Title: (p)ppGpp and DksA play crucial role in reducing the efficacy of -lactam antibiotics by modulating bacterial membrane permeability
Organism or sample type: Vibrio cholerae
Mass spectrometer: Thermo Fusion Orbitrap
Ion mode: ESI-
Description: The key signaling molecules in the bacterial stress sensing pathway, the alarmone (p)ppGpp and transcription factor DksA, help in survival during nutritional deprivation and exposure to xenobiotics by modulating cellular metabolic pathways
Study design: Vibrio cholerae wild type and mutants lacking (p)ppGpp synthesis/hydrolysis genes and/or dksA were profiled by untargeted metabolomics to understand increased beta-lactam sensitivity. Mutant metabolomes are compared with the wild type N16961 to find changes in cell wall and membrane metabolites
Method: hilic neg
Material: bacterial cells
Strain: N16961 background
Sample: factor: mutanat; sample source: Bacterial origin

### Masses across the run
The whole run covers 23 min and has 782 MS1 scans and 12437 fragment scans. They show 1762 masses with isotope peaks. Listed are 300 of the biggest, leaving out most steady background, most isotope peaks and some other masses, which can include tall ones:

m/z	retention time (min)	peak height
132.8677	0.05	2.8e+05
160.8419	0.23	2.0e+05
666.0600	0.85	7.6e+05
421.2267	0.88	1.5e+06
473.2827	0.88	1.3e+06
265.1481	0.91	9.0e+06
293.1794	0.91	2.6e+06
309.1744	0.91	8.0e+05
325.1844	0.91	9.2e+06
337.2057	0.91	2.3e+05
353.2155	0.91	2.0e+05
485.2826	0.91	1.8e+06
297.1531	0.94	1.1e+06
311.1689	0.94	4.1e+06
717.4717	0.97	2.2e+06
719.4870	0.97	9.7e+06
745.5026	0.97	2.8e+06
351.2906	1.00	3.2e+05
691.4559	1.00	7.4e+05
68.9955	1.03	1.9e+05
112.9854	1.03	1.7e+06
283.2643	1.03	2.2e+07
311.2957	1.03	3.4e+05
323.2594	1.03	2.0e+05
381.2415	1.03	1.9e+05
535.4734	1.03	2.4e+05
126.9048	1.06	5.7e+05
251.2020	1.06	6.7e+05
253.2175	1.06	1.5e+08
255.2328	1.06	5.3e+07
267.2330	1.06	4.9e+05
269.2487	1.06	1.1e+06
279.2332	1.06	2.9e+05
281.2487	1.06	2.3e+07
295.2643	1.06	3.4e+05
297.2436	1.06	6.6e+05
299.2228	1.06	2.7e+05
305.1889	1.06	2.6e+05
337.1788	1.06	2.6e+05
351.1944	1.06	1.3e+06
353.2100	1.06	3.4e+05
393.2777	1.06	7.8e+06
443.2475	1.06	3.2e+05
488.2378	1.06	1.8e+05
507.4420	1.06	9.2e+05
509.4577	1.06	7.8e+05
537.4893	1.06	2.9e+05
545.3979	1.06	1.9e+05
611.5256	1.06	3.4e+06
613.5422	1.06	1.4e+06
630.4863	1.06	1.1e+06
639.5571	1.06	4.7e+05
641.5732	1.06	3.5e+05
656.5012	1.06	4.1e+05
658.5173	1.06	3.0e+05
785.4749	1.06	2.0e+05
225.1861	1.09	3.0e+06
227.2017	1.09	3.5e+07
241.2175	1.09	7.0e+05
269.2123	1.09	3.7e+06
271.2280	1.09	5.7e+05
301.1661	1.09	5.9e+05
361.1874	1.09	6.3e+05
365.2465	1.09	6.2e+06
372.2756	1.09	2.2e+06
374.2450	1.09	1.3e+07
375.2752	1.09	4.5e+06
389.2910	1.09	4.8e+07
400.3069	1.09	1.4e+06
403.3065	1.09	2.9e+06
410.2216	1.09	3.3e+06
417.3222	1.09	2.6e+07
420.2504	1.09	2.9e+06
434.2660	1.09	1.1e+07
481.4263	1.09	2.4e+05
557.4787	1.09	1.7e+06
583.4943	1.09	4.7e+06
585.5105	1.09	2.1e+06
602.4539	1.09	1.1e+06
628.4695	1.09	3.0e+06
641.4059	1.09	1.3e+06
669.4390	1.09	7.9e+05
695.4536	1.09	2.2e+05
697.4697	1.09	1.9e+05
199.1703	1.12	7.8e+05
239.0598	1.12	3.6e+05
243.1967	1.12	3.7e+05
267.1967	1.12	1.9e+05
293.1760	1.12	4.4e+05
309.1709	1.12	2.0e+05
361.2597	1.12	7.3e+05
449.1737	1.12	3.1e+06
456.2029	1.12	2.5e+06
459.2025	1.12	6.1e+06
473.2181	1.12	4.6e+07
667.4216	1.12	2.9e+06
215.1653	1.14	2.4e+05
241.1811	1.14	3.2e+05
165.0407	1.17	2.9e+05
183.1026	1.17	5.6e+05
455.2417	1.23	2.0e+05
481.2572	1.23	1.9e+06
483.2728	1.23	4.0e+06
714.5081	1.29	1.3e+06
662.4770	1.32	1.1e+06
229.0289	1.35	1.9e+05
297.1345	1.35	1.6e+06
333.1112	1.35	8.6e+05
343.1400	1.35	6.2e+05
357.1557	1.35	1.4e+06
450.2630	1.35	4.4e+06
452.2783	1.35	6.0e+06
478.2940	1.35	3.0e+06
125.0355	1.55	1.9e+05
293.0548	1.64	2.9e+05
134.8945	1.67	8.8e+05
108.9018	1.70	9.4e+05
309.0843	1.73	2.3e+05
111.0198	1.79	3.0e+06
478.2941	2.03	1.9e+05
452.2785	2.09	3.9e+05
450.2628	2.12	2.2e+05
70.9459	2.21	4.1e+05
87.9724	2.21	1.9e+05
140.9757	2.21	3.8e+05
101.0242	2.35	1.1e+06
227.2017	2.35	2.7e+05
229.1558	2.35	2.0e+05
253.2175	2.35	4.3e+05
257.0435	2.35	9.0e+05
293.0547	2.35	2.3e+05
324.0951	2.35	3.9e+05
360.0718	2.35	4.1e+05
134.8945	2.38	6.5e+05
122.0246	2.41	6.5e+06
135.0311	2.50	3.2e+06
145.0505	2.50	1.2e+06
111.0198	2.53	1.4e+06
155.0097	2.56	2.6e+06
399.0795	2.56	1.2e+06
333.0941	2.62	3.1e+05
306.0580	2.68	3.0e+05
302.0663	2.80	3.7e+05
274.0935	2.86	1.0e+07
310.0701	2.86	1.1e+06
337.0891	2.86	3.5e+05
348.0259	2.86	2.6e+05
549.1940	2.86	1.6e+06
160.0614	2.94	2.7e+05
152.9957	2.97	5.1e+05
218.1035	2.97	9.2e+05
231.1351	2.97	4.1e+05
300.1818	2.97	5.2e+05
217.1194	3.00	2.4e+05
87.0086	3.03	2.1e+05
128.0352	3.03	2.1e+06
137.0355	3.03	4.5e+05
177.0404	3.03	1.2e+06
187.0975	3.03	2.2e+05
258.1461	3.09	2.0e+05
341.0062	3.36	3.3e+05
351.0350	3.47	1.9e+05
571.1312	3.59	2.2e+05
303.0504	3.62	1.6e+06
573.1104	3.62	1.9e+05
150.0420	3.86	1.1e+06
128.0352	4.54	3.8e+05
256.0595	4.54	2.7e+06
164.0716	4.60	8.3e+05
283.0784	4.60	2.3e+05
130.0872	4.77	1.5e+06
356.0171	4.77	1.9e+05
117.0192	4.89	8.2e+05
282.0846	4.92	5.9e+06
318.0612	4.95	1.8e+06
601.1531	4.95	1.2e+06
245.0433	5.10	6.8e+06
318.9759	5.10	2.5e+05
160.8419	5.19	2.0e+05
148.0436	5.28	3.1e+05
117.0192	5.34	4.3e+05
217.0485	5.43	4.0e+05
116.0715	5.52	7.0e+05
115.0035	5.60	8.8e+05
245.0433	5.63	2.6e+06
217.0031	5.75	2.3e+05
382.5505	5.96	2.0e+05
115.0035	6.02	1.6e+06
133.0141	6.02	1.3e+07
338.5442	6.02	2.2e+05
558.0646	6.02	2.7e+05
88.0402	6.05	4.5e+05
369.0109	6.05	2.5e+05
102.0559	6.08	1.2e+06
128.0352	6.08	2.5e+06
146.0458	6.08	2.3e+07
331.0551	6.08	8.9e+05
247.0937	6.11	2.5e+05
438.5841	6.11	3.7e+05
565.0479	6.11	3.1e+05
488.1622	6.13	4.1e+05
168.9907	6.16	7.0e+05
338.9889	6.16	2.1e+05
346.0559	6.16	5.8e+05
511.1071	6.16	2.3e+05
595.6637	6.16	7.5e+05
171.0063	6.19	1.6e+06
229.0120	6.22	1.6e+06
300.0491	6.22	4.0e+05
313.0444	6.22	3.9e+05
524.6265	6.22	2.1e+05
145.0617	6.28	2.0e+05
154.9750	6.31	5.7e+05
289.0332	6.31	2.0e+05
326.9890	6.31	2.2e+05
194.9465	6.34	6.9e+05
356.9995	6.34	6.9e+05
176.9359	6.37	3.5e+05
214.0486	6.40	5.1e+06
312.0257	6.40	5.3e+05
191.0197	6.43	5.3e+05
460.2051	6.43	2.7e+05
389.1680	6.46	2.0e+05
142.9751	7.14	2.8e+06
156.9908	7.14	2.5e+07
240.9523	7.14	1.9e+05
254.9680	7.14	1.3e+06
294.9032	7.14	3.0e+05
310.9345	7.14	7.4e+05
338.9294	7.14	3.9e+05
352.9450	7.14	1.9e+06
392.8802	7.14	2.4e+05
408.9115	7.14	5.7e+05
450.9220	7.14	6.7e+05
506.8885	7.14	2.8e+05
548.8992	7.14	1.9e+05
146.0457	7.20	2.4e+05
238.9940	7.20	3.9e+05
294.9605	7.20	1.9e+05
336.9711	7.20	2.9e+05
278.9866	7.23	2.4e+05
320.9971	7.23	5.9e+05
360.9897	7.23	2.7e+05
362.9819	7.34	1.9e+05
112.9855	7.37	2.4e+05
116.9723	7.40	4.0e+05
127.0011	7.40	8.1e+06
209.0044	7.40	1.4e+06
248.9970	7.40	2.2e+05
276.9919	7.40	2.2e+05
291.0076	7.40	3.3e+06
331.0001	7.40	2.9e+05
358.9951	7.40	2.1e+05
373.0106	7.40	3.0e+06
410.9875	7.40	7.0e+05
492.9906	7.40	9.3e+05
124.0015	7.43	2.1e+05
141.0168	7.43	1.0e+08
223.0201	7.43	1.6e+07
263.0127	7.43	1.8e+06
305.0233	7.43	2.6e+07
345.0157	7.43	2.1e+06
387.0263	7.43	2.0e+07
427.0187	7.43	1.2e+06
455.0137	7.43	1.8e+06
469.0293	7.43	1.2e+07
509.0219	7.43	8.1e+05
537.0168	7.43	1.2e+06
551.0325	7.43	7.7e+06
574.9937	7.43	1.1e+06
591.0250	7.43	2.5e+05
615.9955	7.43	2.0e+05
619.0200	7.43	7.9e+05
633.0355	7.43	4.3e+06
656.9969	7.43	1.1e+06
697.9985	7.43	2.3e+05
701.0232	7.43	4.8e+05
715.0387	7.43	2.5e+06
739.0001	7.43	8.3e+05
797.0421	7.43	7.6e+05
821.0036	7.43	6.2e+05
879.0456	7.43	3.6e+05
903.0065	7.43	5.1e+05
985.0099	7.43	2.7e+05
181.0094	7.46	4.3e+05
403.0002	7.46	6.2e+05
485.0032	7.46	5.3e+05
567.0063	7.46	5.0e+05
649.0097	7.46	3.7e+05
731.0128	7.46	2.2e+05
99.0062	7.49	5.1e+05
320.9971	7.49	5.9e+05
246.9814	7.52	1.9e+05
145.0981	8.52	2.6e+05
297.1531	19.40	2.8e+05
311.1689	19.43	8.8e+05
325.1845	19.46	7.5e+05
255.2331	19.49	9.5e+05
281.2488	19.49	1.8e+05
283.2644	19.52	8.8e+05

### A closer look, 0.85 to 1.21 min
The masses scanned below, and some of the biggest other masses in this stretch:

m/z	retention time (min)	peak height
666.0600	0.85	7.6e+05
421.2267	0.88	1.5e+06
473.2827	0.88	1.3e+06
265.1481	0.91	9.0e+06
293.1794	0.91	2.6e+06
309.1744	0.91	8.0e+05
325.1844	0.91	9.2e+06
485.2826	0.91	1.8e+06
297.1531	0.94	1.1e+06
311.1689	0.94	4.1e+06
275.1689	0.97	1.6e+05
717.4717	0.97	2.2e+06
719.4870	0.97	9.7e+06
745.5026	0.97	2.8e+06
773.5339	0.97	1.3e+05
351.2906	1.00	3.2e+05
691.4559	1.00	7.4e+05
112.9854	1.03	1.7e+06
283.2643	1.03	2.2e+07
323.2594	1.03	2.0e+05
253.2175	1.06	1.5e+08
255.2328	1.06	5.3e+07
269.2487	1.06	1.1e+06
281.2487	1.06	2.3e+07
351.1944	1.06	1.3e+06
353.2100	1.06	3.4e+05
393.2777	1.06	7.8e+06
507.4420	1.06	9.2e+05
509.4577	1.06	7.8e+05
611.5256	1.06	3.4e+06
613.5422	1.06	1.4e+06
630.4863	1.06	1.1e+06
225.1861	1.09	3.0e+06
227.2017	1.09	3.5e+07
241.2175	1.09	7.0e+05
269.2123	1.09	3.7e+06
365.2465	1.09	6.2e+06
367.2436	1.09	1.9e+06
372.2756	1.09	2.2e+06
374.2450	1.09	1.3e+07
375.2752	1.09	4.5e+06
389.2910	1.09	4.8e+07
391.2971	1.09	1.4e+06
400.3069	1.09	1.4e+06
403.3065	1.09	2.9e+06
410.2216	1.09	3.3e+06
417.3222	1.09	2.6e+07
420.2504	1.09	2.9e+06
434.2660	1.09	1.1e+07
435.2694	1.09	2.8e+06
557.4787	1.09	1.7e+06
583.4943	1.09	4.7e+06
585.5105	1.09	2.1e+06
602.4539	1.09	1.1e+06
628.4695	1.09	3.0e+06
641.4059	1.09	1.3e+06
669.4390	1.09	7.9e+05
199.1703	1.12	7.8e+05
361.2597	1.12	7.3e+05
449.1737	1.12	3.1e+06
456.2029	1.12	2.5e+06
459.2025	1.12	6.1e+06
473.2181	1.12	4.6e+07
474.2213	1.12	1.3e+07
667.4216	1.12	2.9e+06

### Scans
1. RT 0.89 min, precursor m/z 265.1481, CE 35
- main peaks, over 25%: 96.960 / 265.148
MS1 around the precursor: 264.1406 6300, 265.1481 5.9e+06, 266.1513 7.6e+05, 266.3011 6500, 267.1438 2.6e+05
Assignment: Dodecyl sulfate, CCCCCCCCCCCCOS(=O)(=O)O or a close isomer (C12H26O4S, [M-H]-). (p = 0.91) Class: Organic sulfuric acids and derivatives.

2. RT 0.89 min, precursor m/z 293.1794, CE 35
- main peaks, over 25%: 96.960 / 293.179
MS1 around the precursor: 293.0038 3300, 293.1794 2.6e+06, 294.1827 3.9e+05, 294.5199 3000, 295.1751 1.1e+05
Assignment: C14H29O4S-; most likely C14H30O4S as [M-H]-. No structure assigned. (p = 0.98)

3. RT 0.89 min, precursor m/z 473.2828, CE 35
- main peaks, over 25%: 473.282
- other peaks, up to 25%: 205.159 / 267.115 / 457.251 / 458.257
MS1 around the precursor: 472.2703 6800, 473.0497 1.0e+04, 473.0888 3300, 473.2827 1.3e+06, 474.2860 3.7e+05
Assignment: The ion is C28H42O4P-. (p = 0.99)

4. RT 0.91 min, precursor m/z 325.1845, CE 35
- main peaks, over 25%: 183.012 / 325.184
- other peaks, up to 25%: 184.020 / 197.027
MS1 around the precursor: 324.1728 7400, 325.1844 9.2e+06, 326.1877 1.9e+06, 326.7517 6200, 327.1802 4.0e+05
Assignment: The ion is C18H29O3S-. (p = 1.00)

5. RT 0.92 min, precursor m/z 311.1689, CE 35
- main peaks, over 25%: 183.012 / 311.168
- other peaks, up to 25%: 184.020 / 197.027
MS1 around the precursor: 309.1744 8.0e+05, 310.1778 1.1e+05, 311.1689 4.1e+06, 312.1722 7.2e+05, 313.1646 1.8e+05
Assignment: C17H27O3S-; most likely C17H28O3S as [M-H]-. No structure assigned. (p = 0.99).
Candidates for C17H28O3S [M-H]-, with the chance of each:
  4-undecan-3-ylbenzenesulfonic acid, CCCCCCCCC(CC)c1ccc(S(=O)(=O)O)cc1: 0.13
  4-undecan-6-ylbenzenesulfonic acid, CCCCCC(CCCCC)c1ccc(S(=O)(=O)O)cc1: 0.11
  C11-LAS, CCCCCCC(CCCC)c1ccc(S(=O)(=O)O)cc1: 0.07
  4-undecan-2-ylbenzenesulfonic acid, CCCCCCCCCC(C)c1ccc(S(=O)(=O)O)cc1: 0.07
  something else: 0.62

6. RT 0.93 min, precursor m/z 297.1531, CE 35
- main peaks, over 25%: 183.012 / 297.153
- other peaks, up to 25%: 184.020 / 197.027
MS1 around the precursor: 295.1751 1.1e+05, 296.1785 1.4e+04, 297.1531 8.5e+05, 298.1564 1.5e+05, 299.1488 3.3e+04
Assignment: C16H25O3S-; most likely C16H26O3S as [M-H]-. No structure assigned. (p = 1.00).
Candidates for C16H26O3S [M-H]-, with the chance of each:
  4-decan-3-ylbenzenesulfonic acid, CCCCCCCC(CC)c1ccc(S(=O)(=O)O)cc1: 0.14
  4-decan-2-ylbenzenesulfonic acid, CCCCCCCCC(C)c1ccc(S(=O)(=O)O)cc1: 0.07
  4-decylbenzenesulfonic acid, CCCCCCCCCCc1ccc(S(=O)(=O)O)cc1: 0.05
  4-decan-5-ylbenzenesulfonic acid, CCCCCC(CCCC)c1ccc(S(=O)(=O)O)cc1: 0.04
  C10-LAS, CCCCCCC(CCC)c1ccc(S(=O)(=O)O)cc1: 0.04
  something else: 0.66

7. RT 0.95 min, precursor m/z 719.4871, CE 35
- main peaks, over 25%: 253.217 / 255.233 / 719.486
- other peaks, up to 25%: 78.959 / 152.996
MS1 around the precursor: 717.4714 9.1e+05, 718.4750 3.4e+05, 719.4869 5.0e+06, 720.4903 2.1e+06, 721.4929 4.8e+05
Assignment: Level 3: PG 16:0_16:1 | C38H73O10P | [M-H]-.

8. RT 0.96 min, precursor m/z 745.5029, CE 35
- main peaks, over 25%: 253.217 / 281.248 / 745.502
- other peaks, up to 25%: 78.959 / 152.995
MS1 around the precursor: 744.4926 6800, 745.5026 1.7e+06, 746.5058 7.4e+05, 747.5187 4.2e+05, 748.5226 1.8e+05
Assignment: The fragments point to phosphatidylglycerol (or its isomer BMP): PG 16:1_18:1, C40H75O10P, [M-H]-.

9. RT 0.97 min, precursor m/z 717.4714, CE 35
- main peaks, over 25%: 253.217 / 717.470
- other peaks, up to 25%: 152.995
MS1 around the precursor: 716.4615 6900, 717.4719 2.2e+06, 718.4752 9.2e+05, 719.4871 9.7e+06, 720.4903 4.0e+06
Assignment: PG 16:1_16:1, C38H71O10P, [M-H]-; phosphatidylglycerol (or its isomer BMP) by its class-specific fragments.

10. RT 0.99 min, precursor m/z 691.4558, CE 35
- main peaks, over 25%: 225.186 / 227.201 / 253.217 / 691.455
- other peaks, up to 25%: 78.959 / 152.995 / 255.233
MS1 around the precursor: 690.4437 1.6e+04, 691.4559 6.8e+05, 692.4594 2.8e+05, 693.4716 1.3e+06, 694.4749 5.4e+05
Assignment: Lipid: PG 14:0_16:1 (C36H69O10P, [M-H]-).

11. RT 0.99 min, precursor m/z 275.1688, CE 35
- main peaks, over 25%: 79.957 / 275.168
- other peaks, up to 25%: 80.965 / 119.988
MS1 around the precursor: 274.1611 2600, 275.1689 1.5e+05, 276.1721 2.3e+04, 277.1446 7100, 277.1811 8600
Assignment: C14H27O3S-; most likely C14H28O3S as [M-H]-. No structure assigned. (p = 1.00).
Candidates for C14H28O3S [M-H]-, with the chance of each:
  tetradec-1-ene-1-sulfonic acid, CCCCCCCCCCCCC=CS(=O)(=O)O: 0.44
  something else: 0.56

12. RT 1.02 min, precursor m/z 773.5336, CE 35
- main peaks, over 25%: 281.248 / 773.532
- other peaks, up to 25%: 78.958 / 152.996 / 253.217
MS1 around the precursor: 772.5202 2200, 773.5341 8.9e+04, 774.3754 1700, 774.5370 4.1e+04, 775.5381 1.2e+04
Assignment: Fragments are those of a phosphatidylglycerol (or its isomer BMP). Mass fits PG 18:1_18:1, C42H79O10P, as [M-H]-.

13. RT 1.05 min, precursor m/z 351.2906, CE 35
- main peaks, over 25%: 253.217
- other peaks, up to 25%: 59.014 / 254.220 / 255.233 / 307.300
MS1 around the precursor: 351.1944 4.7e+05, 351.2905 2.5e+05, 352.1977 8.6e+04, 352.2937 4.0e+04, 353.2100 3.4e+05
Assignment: C22H39O3-; most likely C22H40O3 as [M-H]-. No structure assigned. (p = 0.98)

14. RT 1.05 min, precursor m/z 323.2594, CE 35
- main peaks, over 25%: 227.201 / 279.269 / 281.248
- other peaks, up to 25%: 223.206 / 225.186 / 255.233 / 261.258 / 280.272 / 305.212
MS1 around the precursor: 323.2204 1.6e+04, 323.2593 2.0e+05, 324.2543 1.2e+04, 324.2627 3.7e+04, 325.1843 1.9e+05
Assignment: C20H35O3-; most likely C20H36O3 as [M-H]-. No structure assigned. (p = 0.96)

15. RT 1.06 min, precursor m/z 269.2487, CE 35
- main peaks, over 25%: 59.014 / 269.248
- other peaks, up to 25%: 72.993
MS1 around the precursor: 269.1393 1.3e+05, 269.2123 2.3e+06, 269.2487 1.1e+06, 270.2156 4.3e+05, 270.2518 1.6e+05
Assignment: The ion is C17H33O2-. (p = 0.93)

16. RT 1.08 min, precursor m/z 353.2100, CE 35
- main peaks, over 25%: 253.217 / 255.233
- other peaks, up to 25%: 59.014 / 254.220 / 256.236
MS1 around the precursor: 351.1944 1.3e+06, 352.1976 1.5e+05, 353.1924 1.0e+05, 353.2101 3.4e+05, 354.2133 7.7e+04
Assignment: Mass differences fit H3PO4 to 255.233. Tentative formulas, best first: C16H34O6P-, score 0.88.

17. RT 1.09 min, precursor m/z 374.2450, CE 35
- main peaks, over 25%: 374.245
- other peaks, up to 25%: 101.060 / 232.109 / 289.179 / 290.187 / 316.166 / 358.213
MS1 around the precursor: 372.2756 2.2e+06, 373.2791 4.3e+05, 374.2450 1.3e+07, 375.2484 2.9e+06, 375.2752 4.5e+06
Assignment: The ion is C21H32N3O3-. (p = 0.90)

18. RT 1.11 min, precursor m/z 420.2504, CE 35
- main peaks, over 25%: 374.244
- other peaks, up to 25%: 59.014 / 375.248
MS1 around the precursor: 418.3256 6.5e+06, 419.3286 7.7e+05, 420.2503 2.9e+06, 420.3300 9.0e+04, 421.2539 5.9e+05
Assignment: Comes out with scan 17, and together they fit one molecule, C21H33N3O3, as [M-H]- there and [M+HCOO]- here. The ion is then C22H34N3O5-.

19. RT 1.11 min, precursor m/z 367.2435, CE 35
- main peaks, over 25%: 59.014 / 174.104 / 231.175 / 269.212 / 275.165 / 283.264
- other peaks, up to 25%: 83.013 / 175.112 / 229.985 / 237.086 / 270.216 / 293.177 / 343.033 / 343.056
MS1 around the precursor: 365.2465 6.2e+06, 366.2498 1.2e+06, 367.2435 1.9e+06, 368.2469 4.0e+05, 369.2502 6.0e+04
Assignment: Unassigned.

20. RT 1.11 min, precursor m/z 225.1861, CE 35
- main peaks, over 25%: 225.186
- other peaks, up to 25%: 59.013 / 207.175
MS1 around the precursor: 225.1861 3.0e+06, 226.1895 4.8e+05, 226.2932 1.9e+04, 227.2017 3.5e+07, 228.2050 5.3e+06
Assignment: Mass differences fit H2O to 207.175. C14H25O2-; most likely C14H26O2 as [M-H]-. No structure assigned. (p = 0.93)

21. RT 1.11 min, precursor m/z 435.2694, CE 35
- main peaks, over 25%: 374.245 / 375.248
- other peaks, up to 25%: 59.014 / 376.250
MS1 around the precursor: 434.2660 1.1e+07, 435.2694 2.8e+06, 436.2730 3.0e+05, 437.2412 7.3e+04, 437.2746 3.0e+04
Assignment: Mass differences fit C2H4O2 to 375.248. Ion formula probably C23H36N3O5-. The selected precursor is its M+1 isotope peak.

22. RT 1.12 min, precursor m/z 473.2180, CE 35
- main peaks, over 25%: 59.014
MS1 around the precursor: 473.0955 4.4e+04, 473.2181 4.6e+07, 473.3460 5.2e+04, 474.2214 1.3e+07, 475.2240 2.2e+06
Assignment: Ion formula probably C26H33O8-. A better scan would help confirm this. (p = 0.88)

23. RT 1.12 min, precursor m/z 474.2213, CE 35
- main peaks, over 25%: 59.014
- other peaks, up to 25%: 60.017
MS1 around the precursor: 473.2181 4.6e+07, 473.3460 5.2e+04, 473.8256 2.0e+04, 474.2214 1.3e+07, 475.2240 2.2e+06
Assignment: Ion formula probably C26H33O8-. The selected precursor is its M+1 isotope peak. (p = 0.88)

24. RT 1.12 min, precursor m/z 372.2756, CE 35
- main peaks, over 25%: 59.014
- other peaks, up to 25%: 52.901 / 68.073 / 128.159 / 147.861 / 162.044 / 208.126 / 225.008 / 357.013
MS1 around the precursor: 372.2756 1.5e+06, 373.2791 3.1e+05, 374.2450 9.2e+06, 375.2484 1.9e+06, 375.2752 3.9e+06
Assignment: Ion formula probably C20H38NO5-. (p = 0.53)

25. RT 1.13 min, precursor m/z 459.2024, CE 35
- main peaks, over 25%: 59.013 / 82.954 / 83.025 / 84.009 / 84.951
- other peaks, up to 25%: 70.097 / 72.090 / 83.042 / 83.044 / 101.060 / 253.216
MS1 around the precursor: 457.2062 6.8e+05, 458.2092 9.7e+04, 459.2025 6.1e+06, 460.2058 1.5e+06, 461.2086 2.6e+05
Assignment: Appears at about the same time as scan 22, and together they fit one molecule, C24H30O6, as [M+CH3COO]- there and [M+HCOO]- here. The ion is then C25H31O8-.

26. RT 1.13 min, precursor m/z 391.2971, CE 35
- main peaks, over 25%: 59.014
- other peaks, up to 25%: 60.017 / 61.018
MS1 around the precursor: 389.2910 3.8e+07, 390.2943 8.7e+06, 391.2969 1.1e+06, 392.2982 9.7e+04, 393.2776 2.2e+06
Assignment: Ion formula probably C21H41O6-. The selected precursor is its M+2 isotope peak. (p = 0.83)

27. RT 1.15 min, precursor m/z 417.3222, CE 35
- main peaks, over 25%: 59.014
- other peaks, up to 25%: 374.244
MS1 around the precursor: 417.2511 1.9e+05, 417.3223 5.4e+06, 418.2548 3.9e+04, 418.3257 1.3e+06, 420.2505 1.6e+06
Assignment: The ion is C23H45O6-. (p = 0.98)

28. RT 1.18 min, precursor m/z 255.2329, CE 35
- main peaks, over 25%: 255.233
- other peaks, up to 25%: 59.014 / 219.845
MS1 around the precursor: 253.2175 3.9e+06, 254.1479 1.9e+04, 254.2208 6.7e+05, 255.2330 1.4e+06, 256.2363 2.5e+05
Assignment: The ion is C16H31O2-. Possibly formed in the source. (p = 1.00)

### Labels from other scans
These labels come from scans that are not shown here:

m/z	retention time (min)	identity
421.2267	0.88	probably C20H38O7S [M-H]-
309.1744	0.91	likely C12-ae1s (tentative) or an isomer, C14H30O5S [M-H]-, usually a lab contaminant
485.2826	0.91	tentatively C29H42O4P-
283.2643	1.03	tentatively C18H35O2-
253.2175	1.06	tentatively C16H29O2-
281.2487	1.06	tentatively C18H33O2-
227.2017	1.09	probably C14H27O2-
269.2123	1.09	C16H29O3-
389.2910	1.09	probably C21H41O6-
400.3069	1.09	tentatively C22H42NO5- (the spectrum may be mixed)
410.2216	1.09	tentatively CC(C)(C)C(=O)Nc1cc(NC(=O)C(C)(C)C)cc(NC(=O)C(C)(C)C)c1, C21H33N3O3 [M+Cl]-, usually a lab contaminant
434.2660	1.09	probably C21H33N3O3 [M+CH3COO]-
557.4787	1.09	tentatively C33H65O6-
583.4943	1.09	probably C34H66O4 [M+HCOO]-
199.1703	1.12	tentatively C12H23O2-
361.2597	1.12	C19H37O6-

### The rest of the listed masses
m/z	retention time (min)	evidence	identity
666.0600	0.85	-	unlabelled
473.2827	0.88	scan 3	C28H42O4P-
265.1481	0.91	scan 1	Dodecyl sulfate or an isomer, C12H26O4S [M-H]-, usually a lab contaminant
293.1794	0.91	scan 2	probably C14H30O4S [M-H]-
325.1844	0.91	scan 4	C18H29O3S-
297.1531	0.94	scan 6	probably C16H26O3S [M-H]-
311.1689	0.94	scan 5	probably C17H28O3S [M-H]-
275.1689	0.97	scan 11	probably C14H28O3S [M-H]-
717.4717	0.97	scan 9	PG 16:1_16:1 or its isomer BMP, C38H71O10P [M-H]-
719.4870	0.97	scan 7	PG 16:0_16:1 or its isomer BMP, C38H73O10P [M-H]-
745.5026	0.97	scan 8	PG 16:1_18:1 or its isomer BMP, C40H75O10P [M-H]-
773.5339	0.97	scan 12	PG 18:1_18:1 or its isomer BMP, C42H79O10P [M-H]-
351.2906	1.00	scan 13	probably C22H40O3 [M-H]-
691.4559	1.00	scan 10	PG 14:0_16:1 or its isomer BMP, C36H69O10P [M-H]-
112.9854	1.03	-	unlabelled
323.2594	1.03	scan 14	probably C20H36O3 [M-H]-
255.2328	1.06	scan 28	C16H31O2-
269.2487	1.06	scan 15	C17H33O2-
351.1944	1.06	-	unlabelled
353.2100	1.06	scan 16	unlabelled
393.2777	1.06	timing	probably [M+Cl]- of the molecule that gives 417.3222 (C21H42O4)
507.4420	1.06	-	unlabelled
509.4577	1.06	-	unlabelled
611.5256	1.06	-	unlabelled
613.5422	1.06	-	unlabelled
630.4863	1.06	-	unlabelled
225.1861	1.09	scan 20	probably C14H26O2 [M-H]-
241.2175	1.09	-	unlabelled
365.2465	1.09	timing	probably [M+Cl]- of the molecule that gives 389.2910 (C19H38O4)
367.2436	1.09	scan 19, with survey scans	probably an isotope peak of 365.2465
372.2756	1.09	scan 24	tentatively C20H38NO5-
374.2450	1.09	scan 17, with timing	probably [M-H]- of the molecule that gives 410.2216 (C21H33N3O3), usually a lab contaminant
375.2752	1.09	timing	probably [M+HCOO]- of the molecule that gives 389.2910 (C19H38O4)
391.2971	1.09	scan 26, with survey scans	probably an isotope peak of 389.2910
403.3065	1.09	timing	probably [M+HCOO]- of the molecule that gives 417.3222 (C21H42O4)
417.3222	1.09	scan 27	C23H45O6-, which with 403.3065 and 393.2777 fits [M+CH3COO]- of C21H42O4
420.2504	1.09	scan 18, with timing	probably [M+HCOO]- of the molecule that gives 410.2216 (C21H33N3O3), usually a lab contaminant
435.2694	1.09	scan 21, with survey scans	probably an isotope peak of 434.2660
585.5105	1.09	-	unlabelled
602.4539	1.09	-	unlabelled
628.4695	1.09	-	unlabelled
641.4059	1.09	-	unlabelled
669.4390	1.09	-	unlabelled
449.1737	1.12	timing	probably [M+Cl]- of the molecule that gives 473.2181 (tentatively C24H30O6)
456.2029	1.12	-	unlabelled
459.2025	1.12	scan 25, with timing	probably [M+HCOO]- of the molecule that gives 473.2181 (tentatively C24H30O6)
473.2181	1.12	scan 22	tentatively C26H33O8-, which with 459.2025 and 449.1737 fits [M+CH3COO]- of C24H30O6
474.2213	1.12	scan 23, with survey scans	probably an isotope peak of 473.2181
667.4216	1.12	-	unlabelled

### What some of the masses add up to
- At 1.09 min, 3 masses probably come from one molecule, tentatively CC(C)(C)C(=O)Nc1cc(NC(=O)C(C)(C)C)cc(NC(=O)C(C)(C)C)c1 (C21H33N3O3), usually a lab contaminant: 410.2216 [M+Cl]-, 374.2450 [M-H]- and 420.2504 [M+HCOO]-.
- At 1.09 min, 3 masses probably come from one molecule, C21H42O4: 417.3222 [M+CH3COO]-, 403.3065 [M+HCOO]- and 393.2777 [M+Cl]-.
- At 1.09 min, 3 masses probably come from one molecule, C19H38O4: 389.2910 [M+CH3COO]-, 375.2752 [M+HCOO]- and 365.2465 [M+Cl]-.
- At 1.12 min, 3 masses probably come from one molecule, C24H30O6: 473.2181 [M+CH3COO]-, 459.2025 [M+HCOO]- and 449.1737 [M+Cl]-.